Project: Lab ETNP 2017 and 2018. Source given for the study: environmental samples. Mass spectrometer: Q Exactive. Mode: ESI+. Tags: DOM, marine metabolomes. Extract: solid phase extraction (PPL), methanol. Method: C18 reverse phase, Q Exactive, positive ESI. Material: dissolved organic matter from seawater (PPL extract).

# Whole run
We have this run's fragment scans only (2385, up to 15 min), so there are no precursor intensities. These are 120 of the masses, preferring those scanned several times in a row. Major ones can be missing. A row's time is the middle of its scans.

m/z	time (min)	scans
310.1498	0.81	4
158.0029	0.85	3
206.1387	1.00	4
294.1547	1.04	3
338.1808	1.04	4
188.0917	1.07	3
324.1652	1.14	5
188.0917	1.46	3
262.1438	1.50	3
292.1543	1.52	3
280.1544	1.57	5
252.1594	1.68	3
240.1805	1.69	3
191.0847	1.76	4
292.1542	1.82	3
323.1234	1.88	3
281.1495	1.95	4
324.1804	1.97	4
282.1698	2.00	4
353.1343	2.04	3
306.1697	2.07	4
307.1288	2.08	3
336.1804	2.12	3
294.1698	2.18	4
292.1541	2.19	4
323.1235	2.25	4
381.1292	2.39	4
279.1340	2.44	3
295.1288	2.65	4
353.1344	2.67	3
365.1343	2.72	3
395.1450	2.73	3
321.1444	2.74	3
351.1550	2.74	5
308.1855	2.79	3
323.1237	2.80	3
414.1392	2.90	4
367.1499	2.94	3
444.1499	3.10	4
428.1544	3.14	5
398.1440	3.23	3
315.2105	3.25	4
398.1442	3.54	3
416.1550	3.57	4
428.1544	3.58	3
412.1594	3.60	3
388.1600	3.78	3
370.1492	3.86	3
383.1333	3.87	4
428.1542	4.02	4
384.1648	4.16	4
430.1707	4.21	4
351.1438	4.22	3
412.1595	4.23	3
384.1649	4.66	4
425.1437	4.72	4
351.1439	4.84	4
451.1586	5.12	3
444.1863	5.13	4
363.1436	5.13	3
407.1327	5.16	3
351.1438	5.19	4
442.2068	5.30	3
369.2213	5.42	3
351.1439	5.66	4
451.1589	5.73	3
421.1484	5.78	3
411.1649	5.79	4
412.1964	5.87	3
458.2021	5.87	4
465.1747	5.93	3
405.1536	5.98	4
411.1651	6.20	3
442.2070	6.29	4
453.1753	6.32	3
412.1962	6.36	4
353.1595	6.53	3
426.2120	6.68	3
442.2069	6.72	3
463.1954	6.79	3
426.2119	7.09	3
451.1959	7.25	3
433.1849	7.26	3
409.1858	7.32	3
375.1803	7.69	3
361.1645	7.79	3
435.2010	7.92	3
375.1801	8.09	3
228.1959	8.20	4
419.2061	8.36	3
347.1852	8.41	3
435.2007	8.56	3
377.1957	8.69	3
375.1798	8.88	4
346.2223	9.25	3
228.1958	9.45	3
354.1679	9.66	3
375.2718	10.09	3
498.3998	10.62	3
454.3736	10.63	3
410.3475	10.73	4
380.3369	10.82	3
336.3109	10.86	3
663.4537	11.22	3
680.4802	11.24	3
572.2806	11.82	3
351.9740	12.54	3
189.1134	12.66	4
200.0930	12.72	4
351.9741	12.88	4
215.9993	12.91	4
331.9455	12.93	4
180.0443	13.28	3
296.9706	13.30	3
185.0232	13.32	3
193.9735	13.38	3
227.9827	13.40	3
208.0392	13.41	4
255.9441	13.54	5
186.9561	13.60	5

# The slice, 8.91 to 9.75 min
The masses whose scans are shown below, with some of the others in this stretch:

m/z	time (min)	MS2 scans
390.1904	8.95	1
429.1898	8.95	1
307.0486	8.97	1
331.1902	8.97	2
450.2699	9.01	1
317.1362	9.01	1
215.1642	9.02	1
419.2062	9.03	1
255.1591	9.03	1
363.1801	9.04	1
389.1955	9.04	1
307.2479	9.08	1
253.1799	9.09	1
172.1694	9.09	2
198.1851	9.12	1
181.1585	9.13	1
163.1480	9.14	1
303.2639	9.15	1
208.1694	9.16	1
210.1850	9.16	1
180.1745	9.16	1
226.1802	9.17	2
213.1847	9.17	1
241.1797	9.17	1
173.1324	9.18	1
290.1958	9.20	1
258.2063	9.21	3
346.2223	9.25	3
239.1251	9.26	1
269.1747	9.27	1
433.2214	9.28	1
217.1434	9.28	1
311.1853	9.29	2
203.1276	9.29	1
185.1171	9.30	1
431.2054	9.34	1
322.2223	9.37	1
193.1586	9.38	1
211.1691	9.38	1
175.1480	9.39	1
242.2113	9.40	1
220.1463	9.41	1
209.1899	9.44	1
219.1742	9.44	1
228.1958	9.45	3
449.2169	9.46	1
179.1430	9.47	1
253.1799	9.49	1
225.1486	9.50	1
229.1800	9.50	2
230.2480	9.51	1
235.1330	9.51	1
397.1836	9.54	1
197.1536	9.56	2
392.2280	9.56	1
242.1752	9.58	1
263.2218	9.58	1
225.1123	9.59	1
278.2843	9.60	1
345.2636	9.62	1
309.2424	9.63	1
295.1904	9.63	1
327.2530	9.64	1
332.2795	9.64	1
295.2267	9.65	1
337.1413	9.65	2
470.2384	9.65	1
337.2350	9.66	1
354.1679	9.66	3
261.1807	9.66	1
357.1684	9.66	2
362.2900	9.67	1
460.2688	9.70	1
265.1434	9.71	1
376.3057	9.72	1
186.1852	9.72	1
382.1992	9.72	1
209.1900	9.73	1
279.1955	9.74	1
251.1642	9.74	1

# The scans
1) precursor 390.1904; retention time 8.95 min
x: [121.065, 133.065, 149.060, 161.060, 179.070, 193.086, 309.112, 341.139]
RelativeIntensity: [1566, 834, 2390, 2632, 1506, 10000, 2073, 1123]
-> C21H28NO6+; most likely C21H24O6 as [M+NH4]+. No structure assigned.
Peak assignments: 341.139 C20H21O5+; 309.112 C19H17O4+; 193.086 C11H13O3+; 179.070 C10H11O3+; 161.060 C10H9O2+; 149.060 C9H9O2+; 133.065 C9H9O+; 121.065 C8H9O+

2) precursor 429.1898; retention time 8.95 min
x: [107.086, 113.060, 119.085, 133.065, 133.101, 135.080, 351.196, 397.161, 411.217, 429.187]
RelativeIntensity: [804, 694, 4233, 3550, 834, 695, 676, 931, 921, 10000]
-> Best ion formula, uncertain: C22H30NaO7+. This ion alone may not settle the call.
Peak assignments: 429.187 C22H30NaO7+ (precursor); 135.080 C9H11O+; 133.101 C10H13+; 133.065 C9H9O+; 119.085 C9H11+; 113.060 C6H9O2+; 107.086 C8H11+

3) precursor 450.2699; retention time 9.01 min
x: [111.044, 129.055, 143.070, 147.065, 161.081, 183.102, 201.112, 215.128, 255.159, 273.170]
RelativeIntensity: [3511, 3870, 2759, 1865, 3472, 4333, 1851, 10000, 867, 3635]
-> C21H40NO9+; most likely C21H36O9 as [M+NH4]+. No structure assigned.
Peak assignments: 273.170 C14H25O5+; 255.159 C14H23O4+; 215.128 C11H19O4+; 201.112 C10H17O4+; 183.102 C10H15O3+; 161.081 C7H13O4+; 147.065 C6H11O4+; 143.070 C7H11O3+; 129.055 C6H9O3+; 111.044 C6H7O2+

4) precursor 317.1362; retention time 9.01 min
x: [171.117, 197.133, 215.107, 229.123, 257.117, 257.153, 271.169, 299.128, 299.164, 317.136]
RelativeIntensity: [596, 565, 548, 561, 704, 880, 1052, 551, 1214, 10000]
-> C16H22NaO5+; most likely C16H22O5 as [M+Na]+. No structure assigned.
Peak assignments: 317.136 C16H22NaO5+ (precursor); 257.117 C16H17O3+; 229.123 C15H17O2+; 215.107 C14H15O2+; 197.133 C15H17+; 171.117 C13H15+

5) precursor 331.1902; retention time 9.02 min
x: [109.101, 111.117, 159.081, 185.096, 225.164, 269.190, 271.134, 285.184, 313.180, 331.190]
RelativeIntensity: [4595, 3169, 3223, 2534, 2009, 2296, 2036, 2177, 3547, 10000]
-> Composition C20H27O4+; not identified further.
Peak assignments: 331.190 C20H27O4+ (precursor); 313.180 C20H25O3+ loss of H2O; 285.184 C19H25O2+ loss of CH2O2; 271.134 C17H19O3+ loss of C3H8O; 269.190 C19H25O+ loss of CH2O3; 225.164 C17H21+; 185.096 C13H13O+; 159.081 C11H11O+; 111.117 C8H15+; 109.101 C8H13+

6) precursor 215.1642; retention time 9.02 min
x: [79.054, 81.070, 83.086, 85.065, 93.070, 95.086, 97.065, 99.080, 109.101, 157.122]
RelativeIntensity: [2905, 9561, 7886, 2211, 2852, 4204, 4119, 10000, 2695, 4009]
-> Composition C12H23O3+; not identified further.
Peak assignments: 157.122 C9H17O2+ loss of C3H6O; 109.101 C8H13+; 99.080 C6H11O+; 97.065 C6H9O+; 95.086 C7H11+; 93.070 C7H9+; 85.065 C5H9O+; 83.086 C6H11+; 81.070 C6H9+; 79.054 C6H7+

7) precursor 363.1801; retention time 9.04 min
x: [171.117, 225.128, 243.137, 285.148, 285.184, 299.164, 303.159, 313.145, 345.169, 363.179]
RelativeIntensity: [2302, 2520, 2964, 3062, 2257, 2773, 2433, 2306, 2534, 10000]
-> C20H27O6+; most likely C20H26O6 as [M+H]+. No structure assigned.
Peak assignments: 363.179 C20H27O6+ (precursor); 303.159 C18H23O4+ loss of C2H4O2; 299.164 C19H23O3+ loss of CH2O2 + H2O; 285.184 C19H25O2+ loss of CH2O4; 285.148 C18H21O3+ loss of C2H6O3; 243.137 C16H19O2+; 225.128 C16H17O+; 171.117 C13H15+

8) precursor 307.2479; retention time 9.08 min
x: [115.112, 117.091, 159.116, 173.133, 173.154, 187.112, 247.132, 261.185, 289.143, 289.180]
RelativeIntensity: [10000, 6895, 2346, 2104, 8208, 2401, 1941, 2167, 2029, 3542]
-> C16H35O5+; most likely C16H34O5 as [M+H]+. No structure assigned.
Peak assignments: 173.154 C10H21O2+; 159.116 C12H15+; 117.091 C6H13O2+; 115.112 C7H15O+
Possible structures for C16H34O5 [M+H]+ (probability): 0.09 CCCCOCC(C)OCC(C)OCC(C)OCC(C)O; 0.04 2-[2-[2-(2-butoxypropoxy)propoxy]propoxy]propan-1-ol, CCCCOC(C)COC(C)COC(C)COC(C)CO; 0.87 other

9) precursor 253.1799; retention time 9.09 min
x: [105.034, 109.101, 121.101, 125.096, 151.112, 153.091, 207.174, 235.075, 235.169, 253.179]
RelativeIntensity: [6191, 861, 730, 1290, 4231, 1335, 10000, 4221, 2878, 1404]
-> C15H25O3+; most likely C15H24O3 as [M+H]+. No structure assigned.
Peak assignments: 253.179 C15H25O3+ (precursor); 235.169 C15H23O2+ loss of H2O; 207.174 C14H23O+ loss of CH2O2; 153.091 C9H13O2+; 151.112 C10H15O+; 125.096 C8H13O+; 121.101 C9H13+; 109.101 C8H13+; 105.034 C7H5O+

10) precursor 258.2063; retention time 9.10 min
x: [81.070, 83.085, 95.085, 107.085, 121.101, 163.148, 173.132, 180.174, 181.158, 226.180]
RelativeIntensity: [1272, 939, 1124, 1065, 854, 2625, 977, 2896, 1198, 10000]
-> Composition C14H28NO3+; not identified further. Class: Fatty Acyls.
Peak assignments: 226.180 C13H24NO2+ loss of CH4O; 181.158 C12H21O+ loss of C2H7NO2; 180.174 C12H22N+ loss of C2H6O3; 173.132 C13H17+; 163.148 C12H19+; 121.101 C9H13+; 107.085 C8H11+; 95.085 C7H11+; 83.085 C6H11+; 81.070 C6H9+

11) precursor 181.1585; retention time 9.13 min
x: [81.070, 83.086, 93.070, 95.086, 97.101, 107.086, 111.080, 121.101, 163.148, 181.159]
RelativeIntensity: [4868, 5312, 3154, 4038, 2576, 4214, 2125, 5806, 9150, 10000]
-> Composition C12H21O+; not identified further.
Peak assignments: 181.159 C12H21O+ (precursor); 163.148 C12H19+ loss of H2O; 121.101 C9H13+ loss of C3H8O; 111.080 C7H11O+ loss of C5H10; 107.086 C8H11+ loss of C4H10O; 97.101 C7H13+ loss of C5H8O; 95.086 C7H11+ loss of C5H10O; 93.070 C7H9+ loss of C5H12O; 83.086 C6H11+ loss of C6H10O; 81.070 C6H9+

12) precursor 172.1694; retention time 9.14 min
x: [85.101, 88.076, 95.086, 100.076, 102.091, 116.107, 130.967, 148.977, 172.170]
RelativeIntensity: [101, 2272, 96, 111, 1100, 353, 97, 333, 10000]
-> C10H22NO+; most likely C10H21NO as [M+H]+. No structure assigned.
Peak assignments: 172.170 C10H22NO+ (precursor); 116.107 C6H14NO+ loss of C4H8; 102.091 C5H12NO+ loss of C5H10; 100.076 C5H10NO+ loss of C5H12; 95.086 C7H11+; 88.076 C4H10NO+ loss of C6H12; 85.101 C6H13+ loss of C4H9NO
Possible structures for C10H21NO [M+H]+ (probability): 0.12 Decanamide, CCCCCCCCCC(N)=O; 0.07 N,N-Dimethyloctanamide, CCCCCCCC(=O)N(C)C; 0.81 other

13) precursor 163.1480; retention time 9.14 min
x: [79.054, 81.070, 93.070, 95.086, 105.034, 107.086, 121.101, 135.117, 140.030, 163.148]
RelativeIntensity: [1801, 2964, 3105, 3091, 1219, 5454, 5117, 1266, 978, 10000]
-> Composition C12H19+; not identified further.
Peak assignments: 163.148 C12H19+ (precursor); 135.117 C10H15+ loss of C2H4; 121.101 C9H13+ loss of C3H6; 107.086 C8H11+ loss of C4H8; 95.086 C7H11+ loss of C5H8; 93.070 C7H9+ loss of C5H10; 81.070 C6H9+ loss of C6H10; 79.054 C6H7+ loss of C6H12

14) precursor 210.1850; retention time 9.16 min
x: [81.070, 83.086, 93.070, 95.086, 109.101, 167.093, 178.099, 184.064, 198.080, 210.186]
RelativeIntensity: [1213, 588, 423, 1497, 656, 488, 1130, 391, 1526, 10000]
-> Composition C13H24NO+; not identified further.
Peak assignments: 210.186 C13H24NO+ (precursor); 109.101 C8H13+; 95.086 C7H11+; 93.070 C7H9+; 83.086 C6H11+; 81.070 C6H9+

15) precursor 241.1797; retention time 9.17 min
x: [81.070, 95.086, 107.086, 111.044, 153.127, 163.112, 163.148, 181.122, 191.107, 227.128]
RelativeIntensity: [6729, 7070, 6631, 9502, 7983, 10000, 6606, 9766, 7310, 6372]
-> Composition C14H25O3+; not identified further.
Peak assignments: 181.122 C11H17O2+ loss of C3H8O; 163.148 C12H19+ loss of C2H6O3; 163.112 C11H15O+; 153.127 C10H17O+ loss of C4H8O2; 111.044 C6H7O2+; 107.086 C8H11+; 95.086 C7H11+; 81.070 C6H9+

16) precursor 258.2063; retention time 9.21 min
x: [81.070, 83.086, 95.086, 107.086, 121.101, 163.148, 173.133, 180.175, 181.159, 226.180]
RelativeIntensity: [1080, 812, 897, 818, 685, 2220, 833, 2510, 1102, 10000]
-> Composition C14H28NO3+; not identified further. Class: Fatty Acyls.
Peak assignments: 226.180 C13H24NO2+ loss of CH4O; 181.159 C12H21O+ loss of C2H7NO2; 180.175 C12H22N+ loss of C2H6O3; 173.133 C13H17+; 163.148 C12H19+; 121.101 C9H13+; 107.086 C8H11+; 95.086 C7H11+; 83.086 C6H11+; 81.070 C6H9+

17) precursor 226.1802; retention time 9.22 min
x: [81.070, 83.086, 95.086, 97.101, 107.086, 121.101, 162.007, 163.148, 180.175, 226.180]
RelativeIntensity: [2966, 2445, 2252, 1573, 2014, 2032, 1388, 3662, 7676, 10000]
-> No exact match. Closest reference: Brassylic acid, O=C(O)CCCCCCCCCCCC(=O)O ([M+H-H2O]+ 227.1642), shifted by -0.9840 (+HN -O). That gives C13H24NO2+. The scaffold is a hypothesis.
Peak assignments: 226.180 C13H24NO2+ (precursor); 180.175 C12H22N+ loss of CH2O2; 163.148 C12H19+ loss of CH5NO2; 121.101 C9H13+; 107.086 C8H11+; 97.101 C7H13+; 95.086 C7H11+; 83.086 C6H11+; 81.070 C6H9+

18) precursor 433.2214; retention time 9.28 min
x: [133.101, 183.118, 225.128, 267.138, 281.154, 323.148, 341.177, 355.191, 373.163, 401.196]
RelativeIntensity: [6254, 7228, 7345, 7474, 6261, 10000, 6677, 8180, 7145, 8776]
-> Best ion formula, uncertain: C24H33O7+. A better scan would help confirm this.
Peak assignments: 401.196 C23H29O6+ loss of CH4O; 355.191 C22H27O4+ loss of C2H6O3; 281.154 C19H21O2+; 267.138 C18H19O2+; 225.128 C16H17O+; 183.118 C14H15+; 133.101 C10H13+

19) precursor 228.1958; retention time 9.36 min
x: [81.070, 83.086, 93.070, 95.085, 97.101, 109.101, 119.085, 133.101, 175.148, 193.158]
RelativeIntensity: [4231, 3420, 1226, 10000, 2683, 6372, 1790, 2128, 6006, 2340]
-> Composition C13H26NO2+; not identified further. Class: Fatty Acyls.
Peak assignments: 193.158 C13H21O+ loss of H2O + NH3; 175.148 C13H19+ loss of 2 H2O + NH3; 133.101 C10H13+; 119.085 C9H11+; 109.101 C8H13+; 97.101 C7H13+; 95.085 C7H11+; 93.070 C7H9+; 83.086 C6H11+; 81.070 C6H9+

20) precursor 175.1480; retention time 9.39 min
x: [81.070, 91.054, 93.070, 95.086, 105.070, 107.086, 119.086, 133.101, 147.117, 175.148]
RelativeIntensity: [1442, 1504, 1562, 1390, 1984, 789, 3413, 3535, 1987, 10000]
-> Composition C13H19+; not identified further.
Peak assignments: 175.148 C13H19+ (precursor); 147.117 C11H15+ loss of C2H4; 133.101 C10H13+ loss of C3H6; 119.086 C9H11+ loss of C4H8; 107.086 C8H11+ loss of C5H8; 105.070 C8H9+ loss of C5H10; 95.086 C7H11+ loss of C6H8; 93.070 C7H9+ loss of C6H10; 91.054 C7H7+ loss of C6H12; 81.070 C6H9+ loss of C7H10
Possible structures for C13H20O [M+H-H2O]+ (probability): 0.12 2,5,5-trimethyl-1,3,6,7-tetrahydronaphthalen-2-ol, CC1(O)CC=C2C(=CCCC2(C)C)C1; 0.03 CC1=CC2=CC(O)CC(C)(C)C2CC1 (in silico); 0.85 other

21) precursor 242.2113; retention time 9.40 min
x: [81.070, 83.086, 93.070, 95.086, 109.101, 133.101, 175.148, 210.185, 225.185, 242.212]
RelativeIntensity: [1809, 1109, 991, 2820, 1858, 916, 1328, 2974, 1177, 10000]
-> Composition C14H28NO2+; not identified further.
Peak assignments: 242.212 C14H28NO2+ (precursor); 225.185 C14H25O2+ loss of NH3; 210.185 C13H24NO+ loss of CH4O; 175.148 C13H19+; 133.101 C10H13+; 109.101 C8H13+; 95.086 C7H11+; 93.070 C7H9+; 83.086 C6H11+; 81.070 C6H9+

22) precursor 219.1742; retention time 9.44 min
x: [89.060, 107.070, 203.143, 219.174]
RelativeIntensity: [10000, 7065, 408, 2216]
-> Best ion formula, uncertain: C15H23O+. This ion alone may not settle the call. Some main peaks are unassigned, so the spectrum may be mixed.

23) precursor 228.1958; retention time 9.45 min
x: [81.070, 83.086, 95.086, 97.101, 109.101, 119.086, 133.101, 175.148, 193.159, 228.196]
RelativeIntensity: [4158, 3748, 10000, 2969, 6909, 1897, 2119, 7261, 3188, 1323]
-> Composition C13H26NO2+; not identified further. Class: Fatty Acyls.
Peak assignments: 228.196 C13H26NO2+ (precursor); 193.159 C13H21O+ loss of H2O + NH3; 175.148 C13H19+ loss of 2 H2O + NH3; 133.101 C10H13+; 119.086 C9H11+; 109.101 C8H13+; 97.101 C7H13+; 95.086 C7H11+; 83.086 C6H11+; 81.070 C6H9+

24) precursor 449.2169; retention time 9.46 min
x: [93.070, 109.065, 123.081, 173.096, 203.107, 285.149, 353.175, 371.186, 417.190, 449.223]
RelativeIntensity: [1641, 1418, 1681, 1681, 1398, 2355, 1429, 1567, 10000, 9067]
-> Precursor loses CH4O to 417.190. By mass alone: 123.081 C8H11O+, 109.065 C7H9O+, 93.070 C7H9+.

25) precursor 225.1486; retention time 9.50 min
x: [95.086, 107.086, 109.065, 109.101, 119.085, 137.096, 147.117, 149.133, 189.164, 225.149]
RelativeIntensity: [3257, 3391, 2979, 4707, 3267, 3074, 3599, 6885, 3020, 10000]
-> Composition C13H21O3+; not identified further.
Peak assignments: 225.149 C13H21O3+ (precursor); 149.133 C11H17+ loss of C2H4O3; 147.117 C11H15+ loss of C2H6O3; 137.096 C9H13O+ loss of C4H8O2; 119.085 C9H11+; 109.101 C8H13+; 109.065 C7H9O+; 107.086 C8H11+; 95.086 C7H11+

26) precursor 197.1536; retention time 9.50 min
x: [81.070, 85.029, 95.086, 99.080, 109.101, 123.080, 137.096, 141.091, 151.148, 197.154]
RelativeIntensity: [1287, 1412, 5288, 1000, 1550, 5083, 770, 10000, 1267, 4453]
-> Composition C12H21O2+; not identified further.
Peak assignments: 197.154 C12H21O2+ (precursor); 151.148 C11H19+ loss of CH2O2; 141.091 C8H13O2+ loss of C4H8; 137.096 C9H13O+ loss of C3H8O; 123.080 C8H11O+ loss of C4H10O; 109.101 C8H13+ loss of C4H8O2; 99.080 C6H11O+ loss of C6H10O; 95.086 C7H11+; 85.029 C4H5O2+; 81.070 C6H9+

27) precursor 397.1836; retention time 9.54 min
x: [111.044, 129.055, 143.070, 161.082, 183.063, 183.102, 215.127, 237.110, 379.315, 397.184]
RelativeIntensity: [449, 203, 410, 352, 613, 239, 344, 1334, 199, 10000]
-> Best ion formula, uncertain: C18H30NaO8+. This spectrum alone may not be enough to confirm it.
Peak assignments: 397.184 C18H30NaO8+ (precursor); 237.110 C11H18NaO4+; 215.127 C11H19O4+; 183.102 C10H15O3+; 183.063 C7H12NaO4+; 161.082 C7H13O4+; 143.070 C7H11O3+; 129.055 C6H9O3+; 111.044 C6H7O2+

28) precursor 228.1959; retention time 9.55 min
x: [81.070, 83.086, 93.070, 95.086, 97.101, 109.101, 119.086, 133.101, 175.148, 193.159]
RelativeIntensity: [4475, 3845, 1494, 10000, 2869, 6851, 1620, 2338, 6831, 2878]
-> Composition C13H26NO2+; not identified further.
Peak assignments: 193.159 C13H21O+ loss of H2O + NH3; 175.148 C13H19+ loss of 2 H2O + NH3; 133.101 C10H13+; 119.086 C9H11+; 109.101 C8H13+; 97.101 C7H13+; 95.086 C7H11+; 93.070 C7H9+; 83.086 C6H11+; 81.070 C6H9+

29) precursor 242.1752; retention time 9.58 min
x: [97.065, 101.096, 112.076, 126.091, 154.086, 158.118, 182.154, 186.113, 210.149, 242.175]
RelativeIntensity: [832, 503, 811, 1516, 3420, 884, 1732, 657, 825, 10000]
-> Composition C13H24NO3+; not identified further.
Peak assignments: 242.175 C13H24NO3+ (precursor); 210.149 C12H20NO2+ loss of CH4O; 186.113 C9H16NO3+ loss of C4H8; 182.154 C11H20NO+ loss of C2H4O2; 158.118 C8H16NO2+ loss of C5H8O; 154.086 C8H12NO2+ loss of C5H12O; 126.091 C7H12NO+; 112.076 C6H10NO+; 101.096 C6H13O+; 97.065 C6H9O+

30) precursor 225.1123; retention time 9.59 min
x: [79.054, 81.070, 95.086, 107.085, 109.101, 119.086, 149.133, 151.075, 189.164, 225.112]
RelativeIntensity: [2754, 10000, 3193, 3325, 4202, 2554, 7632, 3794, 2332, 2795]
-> C12H17O4+; most likely C12H16O4 as [M+H]+. No structure assigned.
Peak assignments: 225.112 C12H17O4+ (precursor); 151.075 C9H11O2+ loss of C3H6O2; 119.086 C9H11+; 109.101 C8H13+; 107.085 C8H11+; 95.086 C7H11+; 81.070 C6H9+; 79.054 C6H7+

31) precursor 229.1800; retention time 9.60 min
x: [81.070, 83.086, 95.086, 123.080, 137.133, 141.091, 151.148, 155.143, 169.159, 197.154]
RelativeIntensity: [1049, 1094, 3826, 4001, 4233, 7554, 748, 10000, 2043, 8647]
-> C13H25O3+; most likely C13H24O3 as [M+H]+. No structure assigned.
Peak assignments: 197.154 C12H21O2+ loss of CH4O; 169.159 C11H21O+ loss of C2H4O2; 155.143 C10H19O+ loss of C3H6O2; 151.148 C11H19+ loss of C2H6O3; 141.091 C8H13O2+ loss of C5H12O; 137.133 C10H17+ loss of C3H8O3; 123.080 C8H11O+; 95.086 C7H11+; 83.086 C6H11+; 81.070 C6H9+

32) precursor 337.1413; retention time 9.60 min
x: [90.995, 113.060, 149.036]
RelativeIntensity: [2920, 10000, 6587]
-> Composition C19H22NaO4+; not identified further. This ion alone may not settle the call.
Peak assignments: 113.060 C6H9O2+

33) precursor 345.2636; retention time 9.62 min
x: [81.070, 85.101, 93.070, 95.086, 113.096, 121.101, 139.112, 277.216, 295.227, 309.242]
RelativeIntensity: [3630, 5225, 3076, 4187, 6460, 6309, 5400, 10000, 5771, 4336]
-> Tentatively the lipid FA 18:1;O3 methyl ester (C19H36O5, [M+H]+).
Peak assignments: 309.242 C19H33O3+ loss of 2 H2O; 295.227 C18H31O3+; 277.216 C18H29O2+; 139.112 C9H15O+; 121.101 C9H13+; 113.096 C7H13O+; 95.086 C7H11+; 93.070 C7H9+; 85.101 C6H13+; 81.070 C6H9+

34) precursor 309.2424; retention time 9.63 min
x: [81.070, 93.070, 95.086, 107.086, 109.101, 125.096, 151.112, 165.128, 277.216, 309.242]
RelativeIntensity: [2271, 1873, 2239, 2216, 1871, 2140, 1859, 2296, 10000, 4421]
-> Elutes with scan 33, and together they fit one molecule, C19H36O5, as [M+H]+ there and [M+H-2H2O]+ here. So this ion is probably C19H33O3+.
Peak assignments: 309.242 C19H33O3+ (precursor); 277.216 C18H29O2+ loss of CH4O; 165.128 C11H17O+; 151.112 C10H15O+; 125.096 C8H13O+; 109.101 C8H13+; 107.086 C8H11+; 95.086 C7H11+; 93.070 C7H9+; 81.070 C6H9+

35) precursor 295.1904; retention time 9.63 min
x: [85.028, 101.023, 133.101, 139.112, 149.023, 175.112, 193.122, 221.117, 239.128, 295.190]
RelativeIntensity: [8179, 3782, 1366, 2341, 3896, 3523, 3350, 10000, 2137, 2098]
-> C17H27O4+; most likely C17H26O4 as [M+H]+. No structure assigned.
Peak assignments: 295.190 C17H27O4+ (precursor); 239.128 C13H19O4+ loss of C4H8; 221.117 C13H17O3+ loss of C4H10O; 193.122 C12H17O2+; 175.112 C12H15O+; 149.023 C8H5O3+; 139.112 C9H15O+; 133.101 C10H13+; 101.023 C4H5O3+; 85.028 C4H5O2+

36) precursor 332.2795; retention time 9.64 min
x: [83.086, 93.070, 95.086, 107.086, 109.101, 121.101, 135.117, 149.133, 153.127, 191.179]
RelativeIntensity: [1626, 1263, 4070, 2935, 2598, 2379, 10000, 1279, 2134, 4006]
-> C18H38NO4+; most likely C18H34O4 as [M+NH4]+. No structure assigned.
Peak assignments: 153.127 C10H17O+; 149.133 C11H17+; 135.117 C10H15+; 121.101 C9H13+; 109.101 C8H13+; 107.086 C8H11+; 95.086 C7H11+; 93.070 C7H9+; 83.086 C6H11+
Possible structures for C18H34O4 [M+NH4]+ (probability): 0.29 CC(C)CC(C)(C#CC(C)(CC(C)C)OCCO)OCCO; 0.71 other

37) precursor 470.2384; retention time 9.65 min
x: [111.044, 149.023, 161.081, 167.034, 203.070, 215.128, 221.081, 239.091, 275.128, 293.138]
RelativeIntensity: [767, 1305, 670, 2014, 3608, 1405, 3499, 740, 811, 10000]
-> Ranked ion formulas (unconfirmed): C23H36NO9+ 0.85. Top candidate: [M+NH4]+ of C23H32O9. If C23H36NO9+: peaks explained: 293.138 C16H21O5+, 275.128 C16H19O4+, 239.091 C12H15O5+, 221.081 C12H13O4+, 215.128 C11H19O4+, 203.070 C12H11O3+, 167.034 C8H7O4+, 161.081 C7H13O4+, 149.023 C8H5O3+, 111.044 C6H7O2+.

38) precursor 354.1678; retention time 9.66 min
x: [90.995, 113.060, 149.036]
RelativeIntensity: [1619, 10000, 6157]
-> Best ion formula, uncertain: C16H29KNO5+. This ion alone may not settle the call.
Peak assignments: 149.036 C7H10KO+; 113.060 C6H9O2+; 90.995 C4H4K+

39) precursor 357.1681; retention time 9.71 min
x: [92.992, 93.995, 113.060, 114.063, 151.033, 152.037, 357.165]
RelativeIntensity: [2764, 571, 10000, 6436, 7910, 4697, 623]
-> Best ion formula, uncertain: C19H26NaO5+. This ion alone may not settle the call. Some main peaks are unassigned, so the spectrum may be mixed.

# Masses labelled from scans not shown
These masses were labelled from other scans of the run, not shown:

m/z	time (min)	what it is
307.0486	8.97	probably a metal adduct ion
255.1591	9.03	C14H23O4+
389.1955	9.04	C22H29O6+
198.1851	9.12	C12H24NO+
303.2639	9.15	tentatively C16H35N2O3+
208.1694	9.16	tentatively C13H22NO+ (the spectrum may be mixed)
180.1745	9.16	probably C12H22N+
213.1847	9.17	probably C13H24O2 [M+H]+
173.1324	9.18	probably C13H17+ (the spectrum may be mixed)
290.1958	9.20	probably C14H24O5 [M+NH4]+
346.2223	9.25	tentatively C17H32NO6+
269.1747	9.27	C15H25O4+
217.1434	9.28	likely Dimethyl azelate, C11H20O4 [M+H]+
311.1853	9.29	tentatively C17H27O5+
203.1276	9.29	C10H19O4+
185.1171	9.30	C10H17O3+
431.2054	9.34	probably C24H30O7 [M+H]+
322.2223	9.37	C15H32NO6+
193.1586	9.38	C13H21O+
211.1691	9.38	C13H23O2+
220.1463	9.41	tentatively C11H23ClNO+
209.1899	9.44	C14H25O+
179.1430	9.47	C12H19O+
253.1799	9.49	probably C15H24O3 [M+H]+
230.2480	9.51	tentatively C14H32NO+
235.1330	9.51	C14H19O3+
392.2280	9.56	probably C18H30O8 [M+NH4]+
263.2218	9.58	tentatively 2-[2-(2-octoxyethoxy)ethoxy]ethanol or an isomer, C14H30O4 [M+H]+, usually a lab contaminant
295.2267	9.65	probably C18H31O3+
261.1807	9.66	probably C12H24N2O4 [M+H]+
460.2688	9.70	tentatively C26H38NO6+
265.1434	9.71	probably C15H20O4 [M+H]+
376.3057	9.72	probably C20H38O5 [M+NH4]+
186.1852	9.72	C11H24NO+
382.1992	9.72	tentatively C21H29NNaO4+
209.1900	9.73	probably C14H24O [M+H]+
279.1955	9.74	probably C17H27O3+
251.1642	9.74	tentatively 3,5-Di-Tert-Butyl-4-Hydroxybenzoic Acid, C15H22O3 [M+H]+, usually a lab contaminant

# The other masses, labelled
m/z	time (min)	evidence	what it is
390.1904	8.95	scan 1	probably C21H24O6 [M+NH4]+
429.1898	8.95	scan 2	tentatively C22H30NaO7+
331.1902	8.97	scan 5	C20H27O4+
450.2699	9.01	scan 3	probably C21H36O9 [M+NH4]+
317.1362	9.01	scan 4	probably C16H22O5 [M+Na]+
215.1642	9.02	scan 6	C12H23O3+
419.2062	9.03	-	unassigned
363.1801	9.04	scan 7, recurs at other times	probably C20H26O6 [M+H]+ (perhaps background, or a peak's tail)
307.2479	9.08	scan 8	probably C16H34O5 [M+H]+
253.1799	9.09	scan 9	probably C15H24O3 [M+H]+
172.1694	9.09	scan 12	probably C10H21NO [M+H]+
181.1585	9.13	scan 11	C12H21O+
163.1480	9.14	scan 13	C12H19+
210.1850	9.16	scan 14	C13H24NO+
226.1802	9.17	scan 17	C13H24NO2+
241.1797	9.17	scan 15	C14H25O3+
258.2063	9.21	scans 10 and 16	C14H28NO3+
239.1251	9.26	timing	probably [M+Na]+ of the molecule that gives 217.1434 (likely Dimethyl azelate)
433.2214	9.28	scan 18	tentatively C24H33O7+
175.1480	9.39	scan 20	C13H19+
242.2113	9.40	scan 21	C14H28NO2+
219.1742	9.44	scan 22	tentatively C15H23O+ (the spectrum may be mixed)
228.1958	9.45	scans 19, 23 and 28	C13H26NO2+
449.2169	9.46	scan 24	unassigned
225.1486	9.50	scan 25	C13H21O3+
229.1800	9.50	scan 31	probably C13H24O3 [M+H]+
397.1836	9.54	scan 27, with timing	probably [M+Na]+ of the molecule that gives 392.2280 (C18H30O8)
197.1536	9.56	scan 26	C12H21O2+
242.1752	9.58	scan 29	C13H24NO3+
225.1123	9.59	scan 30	probably C12H16O4 [M+H]+
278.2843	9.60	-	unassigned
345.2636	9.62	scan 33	tentatively FA 18:1;O3 methyl ester, C19H36O5 [M+H]+
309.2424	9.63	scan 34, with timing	probably [M+H-2H2O]+ of the molecule that gives 345.2636 (tentatively FA 18:1;O3 methyl ester)
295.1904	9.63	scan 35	probably C17H26O4 [M+H]+
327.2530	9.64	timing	probably [M+H-H2O]+ of the molecule that gives 345.2636 (tentatively FA 18:1;O3 methyl ester)
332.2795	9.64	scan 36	probably C18H34O4 [M+NH4]+
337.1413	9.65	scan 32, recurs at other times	probably C19H22NaO4+ (perhaps background, or a peak's tail)
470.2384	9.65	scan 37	unassigned
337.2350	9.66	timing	probably [M+Na]+ of the molecule that gives 332.2795 (C18H34O4)
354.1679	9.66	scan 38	tentatively C16H29KNO5+
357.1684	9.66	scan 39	tentatively C19H26NaO5+ (the spectrum may be mixed)
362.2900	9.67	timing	probably [M+NH4]+ of the molecule that gives 345.2636 (tentatively FA 18:1;O3 methyl ester)

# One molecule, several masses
- At 9.28 min, 2 masses probably come from one molecule, likely Dimethyl azelate (C11H20O4): 217.1434 [M+H]+ and 239.1251 [M+Na]+.
- At 9.56 min, 2 masses probably come from one molecule, C18H30O8: 392.2280 [M+NH4]+ and 397.1836 [M+Na]+.
- At 9.62 min, 4 masses probably come from one molecule, tentatively FA 18:1;O3 methyl ester (C19H36O5): 345.2636 [M+H]+, 362.2900 [M+NH4]+, 327.2530 [M+H-H2O]+ and 309.2424 [M+H-2H2O]+.
- At 9.64 min, 2 masses probably come from one molecule, C18H34O4: 332.2795 [M+NH4]+ and 337.2350 [M+Na]+.